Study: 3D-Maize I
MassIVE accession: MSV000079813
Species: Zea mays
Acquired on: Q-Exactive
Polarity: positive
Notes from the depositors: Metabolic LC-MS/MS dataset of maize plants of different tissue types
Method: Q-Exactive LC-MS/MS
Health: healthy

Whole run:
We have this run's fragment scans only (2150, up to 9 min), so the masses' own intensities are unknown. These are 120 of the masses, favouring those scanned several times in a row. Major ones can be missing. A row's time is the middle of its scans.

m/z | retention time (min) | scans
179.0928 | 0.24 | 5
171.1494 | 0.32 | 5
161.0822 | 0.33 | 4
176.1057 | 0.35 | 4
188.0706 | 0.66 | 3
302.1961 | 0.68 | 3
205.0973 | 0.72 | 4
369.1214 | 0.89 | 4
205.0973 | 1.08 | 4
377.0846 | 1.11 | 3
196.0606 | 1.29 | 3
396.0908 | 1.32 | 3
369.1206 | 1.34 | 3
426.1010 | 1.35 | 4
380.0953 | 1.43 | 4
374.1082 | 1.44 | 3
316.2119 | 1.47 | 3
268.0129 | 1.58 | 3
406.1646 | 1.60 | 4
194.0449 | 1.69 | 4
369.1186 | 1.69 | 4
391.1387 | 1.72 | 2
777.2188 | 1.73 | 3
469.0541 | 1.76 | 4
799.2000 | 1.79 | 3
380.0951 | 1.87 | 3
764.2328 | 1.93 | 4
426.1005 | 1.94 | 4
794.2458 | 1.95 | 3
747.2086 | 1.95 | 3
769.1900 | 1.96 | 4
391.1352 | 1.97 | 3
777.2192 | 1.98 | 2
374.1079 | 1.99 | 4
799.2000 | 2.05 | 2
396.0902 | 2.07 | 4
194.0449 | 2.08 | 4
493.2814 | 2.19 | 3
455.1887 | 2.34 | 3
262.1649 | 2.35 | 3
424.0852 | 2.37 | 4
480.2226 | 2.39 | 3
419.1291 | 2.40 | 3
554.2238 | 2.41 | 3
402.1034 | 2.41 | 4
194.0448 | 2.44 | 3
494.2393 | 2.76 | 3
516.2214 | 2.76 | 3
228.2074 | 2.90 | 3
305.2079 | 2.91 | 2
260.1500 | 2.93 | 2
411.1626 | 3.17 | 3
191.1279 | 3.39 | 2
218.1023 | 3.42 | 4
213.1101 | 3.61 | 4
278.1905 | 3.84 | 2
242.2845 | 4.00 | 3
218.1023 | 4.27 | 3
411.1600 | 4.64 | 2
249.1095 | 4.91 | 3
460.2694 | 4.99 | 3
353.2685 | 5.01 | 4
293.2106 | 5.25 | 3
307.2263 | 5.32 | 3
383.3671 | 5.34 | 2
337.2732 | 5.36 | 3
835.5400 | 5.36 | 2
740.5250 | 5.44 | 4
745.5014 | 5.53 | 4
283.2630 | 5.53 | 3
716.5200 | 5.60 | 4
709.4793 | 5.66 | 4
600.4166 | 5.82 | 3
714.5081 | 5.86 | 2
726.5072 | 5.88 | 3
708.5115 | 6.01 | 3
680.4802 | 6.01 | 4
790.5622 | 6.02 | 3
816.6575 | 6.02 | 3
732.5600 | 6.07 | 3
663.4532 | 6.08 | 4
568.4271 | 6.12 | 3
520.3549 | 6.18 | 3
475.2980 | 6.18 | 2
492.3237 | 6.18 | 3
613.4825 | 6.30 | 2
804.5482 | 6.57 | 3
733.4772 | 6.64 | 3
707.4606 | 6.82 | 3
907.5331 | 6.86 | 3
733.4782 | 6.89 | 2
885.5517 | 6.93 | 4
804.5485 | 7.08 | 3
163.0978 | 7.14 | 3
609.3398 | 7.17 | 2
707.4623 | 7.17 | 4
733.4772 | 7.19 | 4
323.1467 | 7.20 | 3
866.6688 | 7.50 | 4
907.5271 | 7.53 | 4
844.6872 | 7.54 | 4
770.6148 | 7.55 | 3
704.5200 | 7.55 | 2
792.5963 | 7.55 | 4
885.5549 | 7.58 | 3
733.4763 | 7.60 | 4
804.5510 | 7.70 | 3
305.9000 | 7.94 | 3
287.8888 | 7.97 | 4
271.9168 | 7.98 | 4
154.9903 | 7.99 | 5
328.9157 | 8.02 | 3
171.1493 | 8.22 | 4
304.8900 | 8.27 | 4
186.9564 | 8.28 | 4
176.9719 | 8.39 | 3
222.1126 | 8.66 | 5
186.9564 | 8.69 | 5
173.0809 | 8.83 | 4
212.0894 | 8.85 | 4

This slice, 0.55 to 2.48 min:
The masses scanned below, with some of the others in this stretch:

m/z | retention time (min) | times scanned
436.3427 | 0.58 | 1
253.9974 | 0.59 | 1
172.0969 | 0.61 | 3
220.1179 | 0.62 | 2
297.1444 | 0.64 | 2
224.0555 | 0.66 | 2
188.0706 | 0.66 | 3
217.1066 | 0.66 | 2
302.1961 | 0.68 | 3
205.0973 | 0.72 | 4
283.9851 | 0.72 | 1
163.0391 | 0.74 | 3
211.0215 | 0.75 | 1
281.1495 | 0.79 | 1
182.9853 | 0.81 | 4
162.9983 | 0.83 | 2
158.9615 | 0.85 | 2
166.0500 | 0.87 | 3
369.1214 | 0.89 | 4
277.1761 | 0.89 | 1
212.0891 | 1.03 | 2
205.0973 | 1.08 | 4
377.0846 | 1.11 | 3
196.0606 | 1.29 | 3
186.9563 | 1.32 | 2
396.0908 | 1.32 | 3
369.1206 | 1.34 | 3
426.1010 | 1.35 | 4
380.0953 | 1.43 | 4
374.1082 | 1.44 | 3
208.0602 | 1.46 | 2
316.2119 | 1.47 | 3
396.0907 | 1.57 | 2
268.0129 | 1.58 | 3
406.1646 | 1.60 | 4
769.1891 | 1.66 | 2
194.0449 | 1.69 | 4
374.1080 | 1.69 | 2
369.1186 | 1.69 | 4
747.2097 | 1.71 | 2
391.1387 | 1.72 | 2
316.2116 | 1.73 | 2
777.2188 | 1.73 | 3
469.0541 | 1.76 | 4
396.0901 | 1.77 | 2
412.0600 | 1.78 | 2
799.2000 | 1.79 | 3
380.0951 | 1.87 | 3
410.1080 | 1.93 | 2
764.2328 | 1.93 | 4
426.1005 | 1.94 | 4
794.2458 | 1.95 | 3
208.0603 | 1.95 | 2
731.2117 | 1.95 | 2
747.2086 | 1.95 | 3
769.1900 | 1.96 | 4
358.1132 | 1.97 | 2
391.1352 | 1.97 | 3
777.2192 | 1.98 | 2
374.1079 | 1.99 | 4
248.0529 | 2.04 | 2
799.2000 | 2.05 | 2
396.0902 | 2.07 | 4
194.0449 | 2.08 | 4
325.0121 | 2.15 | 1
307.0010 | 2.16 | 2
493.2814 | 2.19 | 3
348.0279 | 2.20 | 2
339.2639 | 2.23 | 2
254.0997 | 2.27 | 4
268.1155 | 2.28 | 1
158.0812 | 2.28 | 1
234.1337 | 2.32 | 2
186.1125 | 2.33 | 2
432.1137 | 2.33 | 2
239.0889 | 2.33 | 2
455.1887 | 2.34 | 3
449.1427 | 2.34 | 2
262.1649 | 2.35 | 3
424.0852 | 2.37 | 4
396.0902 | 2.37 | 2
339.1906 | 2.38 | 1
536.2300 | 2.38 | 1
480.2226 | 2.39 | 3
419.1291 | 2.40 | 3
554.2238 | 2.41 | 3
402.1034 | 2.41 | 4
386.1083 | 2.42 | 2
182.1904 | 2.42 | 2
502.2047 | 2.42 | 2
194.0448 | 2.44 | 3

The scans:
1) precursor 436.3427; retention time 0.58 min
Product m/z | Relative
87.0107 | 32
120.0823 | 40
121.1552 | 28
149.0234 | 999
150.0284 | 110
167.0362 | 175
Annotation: C26H46NO4+; most likely C26H42O4 as [M+NH4]+. No structure assigned.
Possible structures for C26H42O4 [M+NH4]+ (probability): 0.10 Dinonyl phthalate, CCCCCCCCCOC(=O)c1ccccc1C(=O)OCCCCCCCCC; 0.03 dinonan-2-yl benzene-1,3-dicarboxylate, CCCCCCCC(C)OC(=O)c1cccc(C(=O)OC(C)CCCCCCC)c1; 0.03 Di(2,6-dimethyl-4-heptyl) phthalate, CC(C)CC(CC(C)C)OC(=O)c1ccccc1C(=O)OC(CC(C)C)CC(C)C; 0.84 not listed
Peak assignments: 149.0234: C8H5O3+

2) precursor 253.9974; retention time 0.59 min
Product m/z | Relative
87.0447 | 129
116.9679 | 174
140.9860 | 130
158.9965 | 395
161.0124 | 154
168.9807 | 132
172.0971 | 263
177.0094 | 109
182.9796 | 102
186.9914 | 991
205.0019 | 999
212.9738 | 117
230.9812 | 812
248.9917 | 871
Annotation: Reads as metal adduct ion.

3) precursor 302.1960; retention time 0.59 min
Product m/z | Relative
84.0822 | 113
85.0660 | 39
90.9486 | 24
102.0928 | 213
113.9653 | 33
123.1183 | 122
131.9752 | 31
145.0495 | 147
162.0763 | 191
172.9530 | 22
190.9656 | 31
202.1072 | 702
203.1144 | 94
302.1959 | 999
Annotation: C15H28NO5+; most likely C15H27NO5 as [M+H]+. No structure assigned. This scan alone may not settle the call.
Possible structures for C15H27NO5 [M+H]+ (probability): 0.42 CC1(C)CC(O)CC(C)(C)N1CCOC(=O)CCC(=O)O; 0.58 not listed
Peak assignments: 302.1959: precursor; 202.1072: C9H16NO4+; 162.0763: C6H12NO4+; 145.0495: C6H9O4+

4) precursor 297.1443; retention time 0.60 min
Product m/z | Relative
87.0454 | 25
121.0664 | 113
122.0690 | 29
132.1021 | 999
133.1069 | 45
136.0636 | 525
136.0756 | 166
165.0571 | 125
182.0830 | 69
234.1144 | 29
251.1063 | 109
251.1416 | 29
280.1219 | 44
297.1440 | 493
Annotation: C14H21N2O5+; most likely C14H20N2O5 as [M+H]+. No structure assigned. This scan alone may not settle the call.
Possible structures for C14H20N2O5 [M+H]+ (probability): 0.29 NCCCC(NC(Cc1ccc(O)cc1)C(=O)O)C(=O)O; 0.71 not listed
Peak assignments: 297.1440: precursor; 165.0571: C12H7N+•; 136.0756: C8H10NO+; 136.0636: C7H8N2O+•; 132.1021: C6H14NO2+

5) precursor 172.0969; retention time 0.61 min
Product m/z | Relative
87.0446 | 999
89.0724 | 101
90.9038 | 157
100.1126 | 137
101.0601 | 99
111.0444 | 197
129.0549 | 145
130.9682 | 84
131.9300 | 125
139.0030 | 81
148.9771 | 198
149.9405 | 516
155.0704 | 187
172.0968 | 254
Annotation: The ion is C8H14NO3+. This scan alone may not settle the call.
Peak assignments: 172.0968: precursor; 155.0704: C8H11O3+ (loss of NH3); 129.0549: C6H9O3+ (loss of C2H5N); 111.0444: C6H7O2+ (loss of C2H7NO); 101.0601: C5H9O2+ (loss of C3H5NO); 100.1126: C6H14N+ (loss of C2O3); 87.0446: C4H7O2+ (loss of C4H7NO)

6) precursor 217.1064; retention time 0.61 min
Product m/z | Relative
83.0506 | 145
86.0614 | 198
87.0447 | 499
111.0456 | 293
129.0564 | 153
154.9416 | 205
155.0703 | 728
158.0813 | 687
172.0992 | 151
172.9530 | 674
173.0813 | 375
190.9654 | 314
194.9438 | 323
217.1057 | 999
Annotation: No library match. No formula scored well. Small ions: 87.0447 C4H7O2+.

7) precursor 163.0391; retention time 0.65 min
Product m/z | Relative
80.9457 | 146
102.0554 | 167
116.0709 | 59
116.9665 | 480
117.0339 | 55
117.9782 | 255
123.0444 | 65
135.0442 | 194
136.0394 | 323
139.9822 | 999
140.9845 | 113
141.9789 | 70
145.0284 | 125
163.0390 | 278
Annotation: Best ion formula, uncertain: C9H7O3+. Some main peaks are unassigned, so the spectrum may be mixed.

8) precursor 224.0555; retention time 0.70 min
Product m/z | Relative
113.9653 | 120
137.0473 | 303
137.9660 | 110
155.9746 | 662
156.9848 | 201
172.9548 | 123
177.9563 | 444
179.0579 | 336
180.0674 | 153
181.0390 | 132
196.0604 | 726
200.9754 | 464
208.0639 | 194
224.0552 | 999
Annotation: The ion is C10H10NO5+. This scan alone may not settle the call.

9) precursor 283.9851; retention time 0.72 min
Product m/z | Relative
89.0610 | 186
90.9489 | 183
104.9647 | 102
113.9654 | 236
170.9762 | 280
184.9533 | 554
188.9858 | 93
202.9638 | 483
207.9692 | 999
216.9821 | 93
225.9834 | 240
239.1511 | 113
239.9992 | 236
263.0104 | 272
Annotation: Reads as inorganic or metal-containing ion.

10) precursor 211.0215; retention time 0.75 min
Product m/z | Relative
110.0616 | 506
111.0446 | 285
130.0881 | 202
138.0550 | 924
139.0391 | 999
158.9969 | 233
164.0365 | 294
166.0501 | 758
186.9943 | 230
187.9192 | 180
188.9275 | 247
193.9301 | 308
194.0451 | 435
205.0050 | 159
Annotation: The ion is C7H8NaO6+. Another ion of the same compound would help confirm this. Some main peaks are unassigned, so the spectrum may be mixed.

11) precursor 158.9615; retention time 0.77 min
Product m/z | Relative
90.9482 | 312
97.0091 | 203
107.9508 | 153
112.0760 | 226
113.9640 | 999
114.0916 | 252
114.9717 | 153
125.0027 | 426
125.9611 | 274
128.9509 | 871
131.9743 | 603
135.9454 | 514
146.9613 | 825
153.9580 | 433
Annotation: Reads as salt cluster ion.

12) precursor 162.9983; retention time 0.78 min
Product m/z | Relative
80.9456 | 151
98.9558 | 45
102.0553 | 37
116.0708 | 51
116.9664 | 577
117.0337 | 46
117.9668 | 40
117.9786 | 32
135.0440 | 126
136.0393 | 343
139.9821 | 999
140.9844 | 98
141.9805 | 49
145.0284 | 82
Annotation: Reads as inorganic or metal-containing ion.

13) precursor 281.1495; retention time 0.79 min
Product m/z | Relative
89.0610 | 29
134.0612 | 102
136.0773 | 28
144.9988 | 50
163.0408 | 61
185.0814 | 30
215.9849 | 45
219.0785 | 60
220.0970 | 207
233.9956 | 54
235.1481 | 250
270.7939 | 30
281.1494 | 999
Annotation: Best ion formula, uncertain: C14H21N2O4+. This scan alone may not settle the call.

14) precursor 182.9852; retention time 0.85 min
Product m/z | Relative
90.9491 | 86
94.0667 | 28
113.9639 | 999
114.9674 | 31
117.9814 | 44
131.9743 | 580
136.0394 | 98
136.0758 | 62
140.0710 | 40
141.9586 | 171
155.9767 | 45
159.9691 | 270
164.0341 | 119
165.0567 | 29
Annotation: Reads as inorganic or metal-containing ion.

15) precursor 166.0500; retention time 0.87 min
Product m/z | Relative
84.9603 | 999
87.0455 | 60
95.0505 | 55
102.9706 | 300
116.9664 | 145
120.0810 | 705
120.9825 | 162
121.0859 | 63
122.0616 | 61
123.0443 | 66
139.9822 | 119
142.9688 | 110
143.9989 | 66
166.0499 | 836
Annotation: The ion is C8H8NO3+. This scan alone may not settle the call. Some main peaks are unassigned, so the spectrum may be mixed.

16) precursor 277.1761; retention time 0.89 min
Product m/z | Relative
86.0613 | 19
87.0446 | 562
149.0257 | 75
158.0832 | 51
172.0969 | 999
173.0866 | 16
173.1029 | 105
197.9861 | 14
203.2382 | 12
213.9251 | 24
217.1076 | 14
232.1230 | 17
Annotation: Best ion formula, uncertain: C12H25N2O5+.
Peak assignments: 172.0969: C8H14NO3+; 87.0446: C4H7O2+

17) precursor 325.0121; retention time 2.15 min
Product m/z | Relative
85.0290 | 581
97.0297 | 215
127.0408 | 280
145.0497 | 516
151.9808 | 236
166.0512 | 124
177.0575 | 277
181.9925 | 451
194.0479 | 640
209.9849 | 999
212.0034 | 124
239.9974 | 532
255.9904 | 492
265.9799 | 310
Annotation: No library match. No formula scored well. Small ions: 85.0290 C4H5O2+.

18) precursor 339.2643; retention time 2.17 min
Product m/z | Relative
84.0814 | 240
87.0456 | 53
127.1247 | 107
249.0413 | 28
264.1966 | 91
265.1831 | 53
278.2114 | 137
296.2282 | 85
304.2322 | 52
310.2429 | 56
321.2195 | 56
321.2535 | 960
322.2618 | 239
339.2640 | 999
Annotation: C19H35N2O3+; most likely C19H34N2O3 as [M+H]+. No structure assigned.
Possible structures (probability): 0.11 C=C1CCCC2(C)CC3OC(=O)C(CNC(CC)CO)C3CC12 as [M+NH4]+; 0.05 O=C(C1CCCCC1)C1CCCN(CC2CCCCC2[NH+]([O-])O)C1 as [M+H]+; 0.84 not listed
Peak assignments: 339.2640: precursor; 322.2618: C19H34N2O2+•; 321.2535: C19H33N2O2+ (loss of H2O); 278.2114: C17H28NO2+ (loss of C2H7NO); 264.1966: C16H26NO2+ (loss of C3H9NO); 84.0814: C5H10N+

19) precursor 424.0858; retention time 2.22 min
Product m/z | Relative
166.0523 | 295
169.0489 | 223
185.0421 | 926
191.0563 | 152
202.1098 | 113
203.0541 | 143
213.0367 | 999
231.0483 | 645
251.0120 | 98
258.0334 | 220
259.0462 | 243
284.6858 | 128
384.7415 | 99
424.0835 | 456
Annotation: C16H19NNaO11+; most likely C16H19NO11 as [M+Na]+. No structure assigned. Another ion of the same compound would help confirm this.
Peak assignments: 424.0835: precursor; 259.0462: C10H11O8+; 231.0483: C7H12NaO7+; 213.0367: C7H10NaO6+; 203.0541: C6H12NaO6+; 191.0563: C7H11O6+; 185.0421: C6H10NaO5+

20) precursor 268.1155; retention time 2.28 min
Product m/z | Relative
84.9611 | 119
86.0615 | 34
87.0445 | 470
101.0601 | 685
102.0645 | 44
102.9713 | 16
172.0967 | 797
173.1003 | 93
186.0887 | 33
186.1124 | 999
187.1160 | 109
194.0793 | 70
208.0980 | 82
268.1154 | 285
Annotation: C11H19NNaO5+; most likely C11H19NO5 as [M+Na]+. No structure assigned. Likely class: Carboxylic acids and derivatives. Another ion of the same compound would help confirm this.
Peak assignments: 268.1154: precursor; 208.0980: C11H14NO3+; 194.0793: C8H13NNaO3+ (loss of C3H6O2); 186.1124: C9H16NO3+ (loss of C2H3NaO2); 172.0967: C8H14NO3+ (loss of C3H5NaO2); 101.0601: C5H9O2+; 87.0445: C4H7O2+

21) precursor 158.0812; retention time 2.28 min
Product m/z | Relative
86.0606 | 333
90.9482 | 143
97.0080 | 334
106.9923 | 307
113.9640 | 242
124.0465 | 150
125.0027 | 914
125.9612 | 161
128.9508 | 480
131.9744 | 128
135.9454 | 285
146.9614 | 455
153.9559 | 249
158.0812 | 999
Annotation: The ion is C7H12NO3+. Another ion of the same compound would help confirm this. Some main peaks are unassigned, so the spectrum may be mixed.

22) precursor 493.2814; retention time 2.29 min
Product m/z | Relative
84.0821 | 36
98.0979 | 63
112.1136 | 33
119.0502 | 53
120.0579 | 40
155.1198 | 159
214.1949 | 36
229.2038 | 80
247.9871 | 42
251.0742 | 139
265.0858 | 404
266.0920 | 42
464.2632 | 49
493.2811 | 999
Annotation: C28H37N4O4+; most likely C28H36N4O4 as [M+H]+. No structure assigned. This scan alone may not settle the call.
Possible structures for C28H36N4O4 [M+H]+ (probability): 0.22 O=C1C2c3cc(ccc3OC2c2ccc(O)cc2)C2CC(O)=NCCCN1CCCCNCCCN2; 0.12 O=C1CC2NCCCNCCCCN(CCCN1)C(=O)C=Cc1ccc(O)c(c1)Oc1ccc2cc1; 0.12 O=C1CC2NCCCNCCCCN(CCCN1)C(=O)C1c3c(cccc32)OC1c1ccc(O)cc1; 0.54 not listed
Peak assignments: 493.2811: precursor; 265.0858: C17H13O3+; 229.2038: C11H25N4O+; 119.0502: C8H7O+

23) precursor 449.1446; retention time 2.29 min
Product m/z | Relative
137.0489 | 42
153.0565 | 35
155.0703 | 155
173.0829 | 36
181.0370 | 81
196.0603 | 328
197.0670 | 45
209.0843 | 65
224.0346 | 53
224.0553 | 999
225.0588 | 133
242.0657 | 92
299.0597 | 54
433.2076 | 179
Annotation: Best ion formula, uncertain: C22H25O10+. The call may need more than this one scan. Some main peaks are unassigned, so the spectrum may be mixed.

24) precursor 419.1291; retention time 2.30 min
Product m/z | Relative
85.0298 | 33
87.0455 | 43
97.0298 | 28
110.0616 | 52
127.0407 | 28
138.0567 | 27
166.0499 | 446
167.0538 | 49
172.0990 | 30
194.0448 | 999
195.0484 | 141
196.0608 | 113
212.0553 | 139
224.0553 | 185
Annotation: Appears at about the same time as scan 19, and the two masses fit one molecule, C16H19NO11, as [M+Na]+ there and [M+NH4]+ here. The ion is then C16H23N2O11+.
Peak assignments: 224.0553: C10H10NO5+; 212.0553: C9H10NO5+; 196.0608: C9H10NO4+; 194.0448: C9H8NO4+; 166.0499: C8H8NO3+

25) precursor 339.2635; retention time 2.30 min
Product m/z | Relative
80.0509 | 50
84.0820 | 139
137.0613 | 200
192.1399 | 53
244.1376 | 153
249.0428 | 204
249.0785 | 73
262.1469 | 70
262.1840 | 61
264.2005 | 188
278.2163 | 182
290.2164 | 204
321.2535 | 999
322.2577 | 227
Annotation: Best ion formula, uncertain: C19H35N2O3+. This scan alone may not settle the call.

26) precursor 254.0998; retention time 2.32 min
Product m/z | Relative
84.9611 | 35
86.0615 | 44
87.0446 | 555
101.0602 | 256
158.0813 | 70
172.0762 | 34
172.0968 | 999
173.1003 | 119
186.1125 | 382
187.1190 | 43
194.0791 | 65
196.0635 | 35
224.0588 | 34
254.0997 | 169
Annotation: Tentatively 2-[acetyl(2-acetyloxyethyl)amino]ethyl acetate, CC(=O)OCCN(CCOC(C)=O)C(C)=O (C10H17NO5, [M+Na]+). Likely class: Carboxylic acids and derivatives.
Possible structures for C10H17NO5 [M+Na]+ (probability): 0.63 2-[acetyl(2-acetyloxyethyl)amino]ethyl acetate, CC(=O)OCCN(CCOC(C)=O)C(C)=O; 0.37 not listed
Peak assignments: 254.0997: precursor; 194.0791: C8H13NNaO3+ (loss of C2H4O2); 186.1125: C9H16NO3+ (loss of CHNaO2); 172.0968: C8H14NO3+ (loss of C2H3NaO2); 158.0813: C7H12NO3+ (loss of C3H5NaO2); 101.0602: C5H9O2+; 87.0446: C4H7O2+

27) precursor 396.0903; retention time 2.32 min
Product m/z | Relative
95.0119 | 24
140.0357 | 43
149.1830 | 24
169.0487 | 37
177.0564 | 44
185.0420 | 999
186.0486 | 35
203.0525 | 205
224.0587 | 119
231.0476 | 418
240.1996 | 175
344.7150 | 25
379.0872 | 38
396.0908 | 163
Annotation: Likely DIMBOA + O-Hex, COc1ccc2c(c1)OC(OC1OC(CO)C(O)C(O)C1O)C(=O)N2O or a close isomer (C15H19NO10, [M+Na]+).
Peak assignments: 396.0908: precursor; 231.0476: C7H12NaO7+; 203.0525: C6H12NaO6+; 185.0420: C6H10NaO5+

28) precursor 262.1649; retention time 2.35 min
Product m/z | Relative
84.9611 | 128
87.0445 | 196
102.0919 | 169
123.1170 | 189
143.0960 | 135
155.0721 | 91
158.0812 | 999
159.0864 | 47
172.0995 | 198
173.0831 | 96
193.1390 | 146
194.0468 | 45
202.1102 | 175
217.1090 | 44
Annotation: Best ion formula, uncertain: C12H24NO5+.
Peak assignments: 158.0812: C7H12NO3+; 123.1170: C9H15+; 102.0919: C5H12NO+; 87.0445: C4H7O2+

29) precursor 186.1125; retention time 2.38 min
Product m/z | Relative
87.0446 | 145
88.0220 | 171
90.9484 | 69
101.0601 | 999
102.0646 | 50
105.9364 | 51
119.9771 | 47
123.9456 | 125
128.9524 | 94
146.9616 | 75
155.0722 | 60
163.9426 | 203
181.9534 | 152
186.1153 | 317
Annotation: Best ion formula, uncertain: C9H16NO3+.
Peak assignments: 101.0601: C5H9O2+ (loss of C4H7NO); 87.0446: C4H7O2+ (loss of C5H9NO)

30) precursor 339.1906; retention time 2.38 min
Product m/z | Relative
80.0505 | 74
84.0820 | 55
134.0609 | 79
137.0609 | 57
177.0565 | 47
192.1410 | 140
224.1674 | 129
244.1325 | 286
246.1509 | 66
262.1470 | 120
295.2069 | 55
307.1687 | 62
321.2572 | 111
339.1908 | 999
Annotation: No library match. No formula scored well. Small ions: 137.0609 C8H9O2+, 80.0505 C5H6N+.

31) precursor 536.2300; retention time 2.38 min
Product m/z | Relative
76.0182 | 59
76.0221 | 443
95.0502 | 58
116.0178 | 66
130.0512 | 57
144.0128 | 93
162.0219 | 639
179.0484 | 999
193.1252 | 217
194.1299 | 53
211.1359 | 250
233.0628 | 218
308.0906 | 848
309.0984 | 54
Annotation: C22H38N3O10S+; most likely C22H37N3O10S as [M+H]+. No structure assigned. Likely class: Carboxylic acids and derivatives.
Peak assignments: 309.0984: C15H17O7+; 308.0906: C10H18N3O6S+; 211.1359: C15H17N+•; 179.0484: C5H11N2O3S+; 162.0219: C5H8NO3S+; 130.0512: C5H8NO3+; 95.0502: C6H7O+; 76.0221: C2H6NS+

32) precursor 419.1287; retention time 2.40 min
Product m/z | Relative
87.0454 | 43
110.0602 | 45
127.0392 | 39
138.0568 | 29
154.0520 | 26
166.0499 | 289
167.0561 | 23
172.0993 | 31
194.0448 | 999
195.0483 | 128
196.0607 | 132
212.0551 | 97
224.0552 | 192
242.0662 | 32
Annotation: Comes out with scan 19, and the two masses fit one molecule, C16H19NO11, as [M+Na]+ there and [M+NH4]+ here. So this ion is probably C16H23N2O11+.
Peak assignments: 224.0552: C10H10NO5+; 212.0551: C9H10NO5+; 196.0607: C9H10NO4+; 194.0448: C9H8NO4+; 166.0499: C8H8NO3+; 110.0602: C6H8NO+

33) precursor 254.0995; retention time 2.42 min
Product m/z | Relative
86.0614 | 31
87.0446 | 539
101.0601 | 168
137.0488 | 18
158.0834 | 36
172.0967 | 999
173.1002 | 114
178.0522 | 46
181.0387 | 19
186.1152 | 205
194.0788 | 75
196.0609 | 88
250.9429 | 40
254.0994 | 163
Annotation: Tentatively 2-[acetyl(2-acetyloxyethyl)amino]ethyl acetate, CC(=O)OCCN(CCOC(C)=O)C(C)=O (C10H17NO5, [M+Na]+). Likely class: Carboxylic acids and derivatives.
Possible structures for C10H17NO5 [M+Na]+ (probability): 0.63 2-[acetyl(2-acetyloxyethyl)amino]ethyl acetate, CC(=O)OCCN(CCOC(C)=O)C(C)=O; 0.37 not listed
Peak assignments: 254.0994: precursor; 194.0788: C8H13NNaO3+ (loss of C2H4O2); 172.0967: C8H14NO3+ (loss of C2H3NaO2); 101.0601: C5H9O2+; 87.0446: C4H7O2+

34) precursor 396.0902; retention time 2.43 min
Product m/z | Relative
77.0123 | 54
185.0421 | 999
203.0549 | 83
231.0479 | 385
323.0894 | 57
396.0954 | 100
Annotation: Likely DIMBOA + O-Hex, COc1ccc2c(c1)OC(OC1OC(CO)C(O)C(O)C1O)C(=O)N2O or a close isomer (C15H19NO10, [M+Na]+).
Peak assignments: 396.0954: precursor; 231.0479: C7H12NaO7+; 203.0549: C8H11O6+; 185.0421: C6H10NaO5+

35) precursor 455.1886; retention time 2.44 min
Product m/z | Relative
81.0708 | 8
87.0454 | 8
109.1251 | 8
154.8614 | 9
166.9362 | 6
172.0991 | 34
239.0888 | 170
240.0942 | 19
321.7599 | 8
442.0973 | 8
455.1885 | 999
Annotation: Reads as metal adduct ion.

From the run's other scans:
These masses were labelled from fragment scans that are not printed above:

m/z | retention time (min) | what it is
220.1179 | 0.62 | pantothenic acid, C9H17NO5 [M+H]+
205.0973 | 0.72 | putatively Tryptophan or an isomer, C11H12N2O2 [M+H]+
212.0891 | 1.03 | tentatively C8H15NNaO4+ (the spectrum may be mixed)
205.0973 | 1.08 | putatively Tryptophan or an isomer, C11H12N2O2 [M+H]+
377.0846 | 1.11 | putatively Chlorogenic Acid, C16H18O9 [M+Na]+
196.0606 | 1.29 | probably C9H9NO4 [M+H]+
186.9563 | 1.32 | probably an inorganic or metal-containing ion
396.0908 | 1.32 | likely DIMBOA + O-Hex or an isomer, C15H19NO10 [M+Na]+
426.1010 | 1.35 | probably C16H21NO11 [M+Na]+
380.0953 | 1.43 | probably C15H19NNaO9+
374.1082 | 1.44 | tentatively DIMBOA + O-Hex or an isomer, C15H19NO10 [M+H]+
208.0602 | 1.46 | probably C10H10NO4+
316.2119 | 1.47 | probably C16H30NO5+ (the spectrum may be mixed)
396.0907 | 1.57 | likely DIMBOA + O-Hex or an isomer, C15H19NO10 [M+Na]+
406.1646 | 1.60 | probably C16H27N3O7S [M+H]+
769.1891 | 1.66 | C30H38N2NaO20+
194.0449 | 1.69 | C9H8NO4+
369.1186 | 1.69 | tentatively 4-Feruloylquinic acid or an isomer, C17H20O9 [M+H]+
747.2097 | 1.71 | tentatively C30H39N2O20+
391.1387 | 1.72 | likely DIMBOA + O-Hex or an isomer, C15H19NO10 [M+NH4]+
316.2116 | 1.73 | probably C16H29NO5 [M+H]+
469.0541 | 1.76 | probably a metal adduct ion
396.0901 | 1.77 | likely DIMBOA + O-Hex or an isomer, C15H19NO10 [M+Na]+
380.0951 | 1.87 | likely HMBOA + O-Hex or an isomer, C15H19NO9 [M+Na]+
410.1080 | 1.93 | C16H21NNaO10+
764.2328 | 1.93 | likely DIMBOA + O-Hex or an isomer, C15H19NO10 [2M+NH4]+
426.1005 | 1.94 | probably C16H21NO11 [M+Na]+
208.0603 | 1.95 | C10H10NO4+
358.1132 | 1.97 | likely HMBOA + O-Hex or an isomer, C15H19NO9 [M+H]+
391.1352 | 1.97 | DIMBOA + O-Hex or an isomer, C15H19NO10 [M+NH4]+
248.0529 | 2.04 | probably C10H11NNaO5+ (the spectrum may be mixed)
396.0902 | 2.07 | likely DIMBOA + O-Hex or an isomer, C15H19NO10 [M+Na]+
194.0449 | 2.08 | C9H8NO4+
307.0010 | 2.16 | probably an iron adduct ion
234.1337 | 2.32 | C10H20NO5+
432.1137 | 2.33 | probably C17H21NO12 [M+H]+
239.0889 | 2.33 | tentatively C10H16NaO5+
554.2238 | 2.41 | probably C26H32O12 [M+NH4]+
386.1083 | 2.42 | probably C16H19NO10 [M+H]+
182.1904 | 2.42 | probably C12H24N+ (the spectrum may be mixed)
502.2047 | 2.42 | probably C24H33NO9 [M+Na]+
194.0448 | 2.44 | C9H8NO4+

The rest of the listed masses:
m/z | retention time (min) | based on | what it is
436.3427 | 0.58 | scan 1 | probably C26H42O4 [M+NH4]+
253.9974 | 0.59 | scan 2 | probably a metal adduct ion
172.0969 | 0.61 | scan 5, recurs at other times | probably C8H14NO3+ (perhaps background, or a peak's tail)
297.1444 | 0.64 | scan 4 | probably C14H20N2O5 [M+H]+
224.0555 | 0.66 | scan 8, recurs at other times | probably C10H10NO5+ (perhaps background, or a peak's tail)
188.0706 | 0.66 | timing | probably [M+H-NH3]+ of the molecule that gives 205.0973 (putatively Tryptophan or an isomer)
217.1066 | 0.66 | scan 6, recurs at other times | unknown (perhaps background, or a peak's tail)
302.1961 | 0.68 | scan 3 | probably C15H27NO5 [M+H]+
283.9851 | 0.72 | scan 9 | probably an inorganic or metal-containing ion
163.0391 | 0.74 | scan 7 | tentatively C9H7O3+ (the spectrum may be mixed)
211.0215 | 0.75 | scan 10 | probably C7H8NaO6+ (the spectrum may be mixed)
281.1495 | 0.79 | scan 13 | tentatively C14H21N2O4+
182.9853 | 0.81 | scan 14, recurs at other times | probably an inorganic or metal-containing ion (perhaps background, or a peak's tail)
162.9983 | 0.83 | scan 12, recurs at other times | probably an inorganic or metal-containing ion (perhaps background, or a peak's tail)
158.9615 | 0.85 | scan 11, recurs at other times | probably a salt cluster ion (perhaps background, or a peak's tail)
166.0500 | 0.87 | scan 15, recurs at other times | probably C8H8NO3+ (the spectrum may be mixed) (perhaps background, or a peak's tail)
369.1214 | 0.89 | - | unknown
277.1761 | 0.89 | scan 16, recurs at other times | tentatively C12H25N2O5+ (perhaps background, or a peak's tail)
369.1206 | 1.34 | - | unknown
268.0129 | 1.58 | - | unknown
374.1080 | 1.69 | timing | probably [M+H]+ of the molecule that gives 396.0901 (likely DIMBOA + O-Hex or an isomer)
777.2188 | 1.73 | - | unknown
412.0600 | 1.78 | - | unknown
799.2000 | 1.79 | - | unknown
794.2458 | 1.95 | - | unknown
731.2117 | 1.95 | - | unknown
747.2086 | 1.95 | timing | probably [2M+H]+ of the molecule that gives 391.1352 (DIMBOA + O-Hex or an isomer)
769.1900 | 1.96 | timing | probably [2M+Na]+ of the molecule that gives 391.1352 (DIMBOA + O-Hex or an isomer)
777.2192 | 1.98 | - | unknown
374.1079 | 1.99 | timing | probably [M+H]+ of the molecule that gives 391.1352 (DIMBOA + O-Hex or an isomer)
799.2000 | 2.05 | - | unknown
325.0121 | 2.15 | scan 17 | unknown
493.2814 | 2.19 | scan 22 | probably C28H36N4O4 [M+H]+
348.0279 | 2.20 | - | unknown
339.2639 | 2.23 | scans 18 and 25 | probably C19H34N2O3 [M+H]+
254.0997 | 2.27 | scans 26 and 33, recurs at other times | tentatively 2-[acetyl(2-acetyloxyethyl)amino]ethyl acetate, C10H17NO5 [M+Na]+, usually a lab contaminant (perhaps background, or a peak's tail)
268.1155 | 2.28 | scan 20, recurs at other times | probably C11H19NO5 [M+Na]+ (perhaps background, or a peak's tail)
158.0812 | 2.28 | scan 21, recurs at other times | probably C7H12NO3+ (the spectrum may be mixed) (perhaps background, or a peak's tail)
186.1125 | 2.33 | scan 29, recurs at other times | tentatively C9H16NO3+ (perhaps background, or a peak's tail)
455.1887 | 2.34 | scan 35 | probably a metal adduct ion
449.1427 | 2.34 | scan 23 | tentatively C22H25O10+ (the spectrum may be mixed)
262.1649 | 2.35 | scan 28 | tentatively C12H24NO5+
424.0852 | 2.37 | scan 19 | probably C16H19NO11 [M+Na]+
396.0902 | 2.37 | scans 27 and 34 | likely DIMBOA + O-Hex or an isomer, C15H19NO10 [M+Na]+
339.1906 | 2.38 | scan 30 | unknown
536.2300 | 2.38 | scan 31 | probably C22H37N3O10S [M+H]+
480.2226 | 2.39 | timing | probably [M+H]+ of the molecule that gives 502.2047 (C24H33NO9)
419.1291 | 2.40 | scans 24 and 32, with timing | probably [M+NH4]+ of the molecule that gives 424.0852 (C16H19NO11)
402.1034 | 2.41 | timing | probably [M+H]+ of the molecule that gives 424.0852 (C16H19NO11)

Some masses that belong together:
- At 0.72 min, 2 masses probably come from one molecule, putatively Tryptophan or an isomer (C11H12N2O2): 205.0973 [M+H]+ and 188.0706 [M+H-NH3]+.
- At 1.77 min, 2 masses probably come from one molecule, likely DIMBOA + O-Hex or an isomer (C15H19NO10): 396.0901 [M+Na]+ and 374.1080 [M+H]+.
- At 1.97 min, 4 masses probably come from one molecule, DIMBOA + O-Hex or an isomer (C15H19NO10): 391.1352 [M+NH4]+, 374.1079 [M+H]+, 747.2086 [2M+H]+ and 769.1900 [2M+Na]+.
- At 2.37 min, 3 masses probably come from one molecule, C16H19NO11: 424.0852 [M+Na]+, 402.1034 [M+H]+ and 419.1291 [M+NH4]+.
- At 2.42 min, 2 masses probably come from one molecule, C24H33NO9: 502.2047 [M+Na]+ and 480.2226 [M+H]+.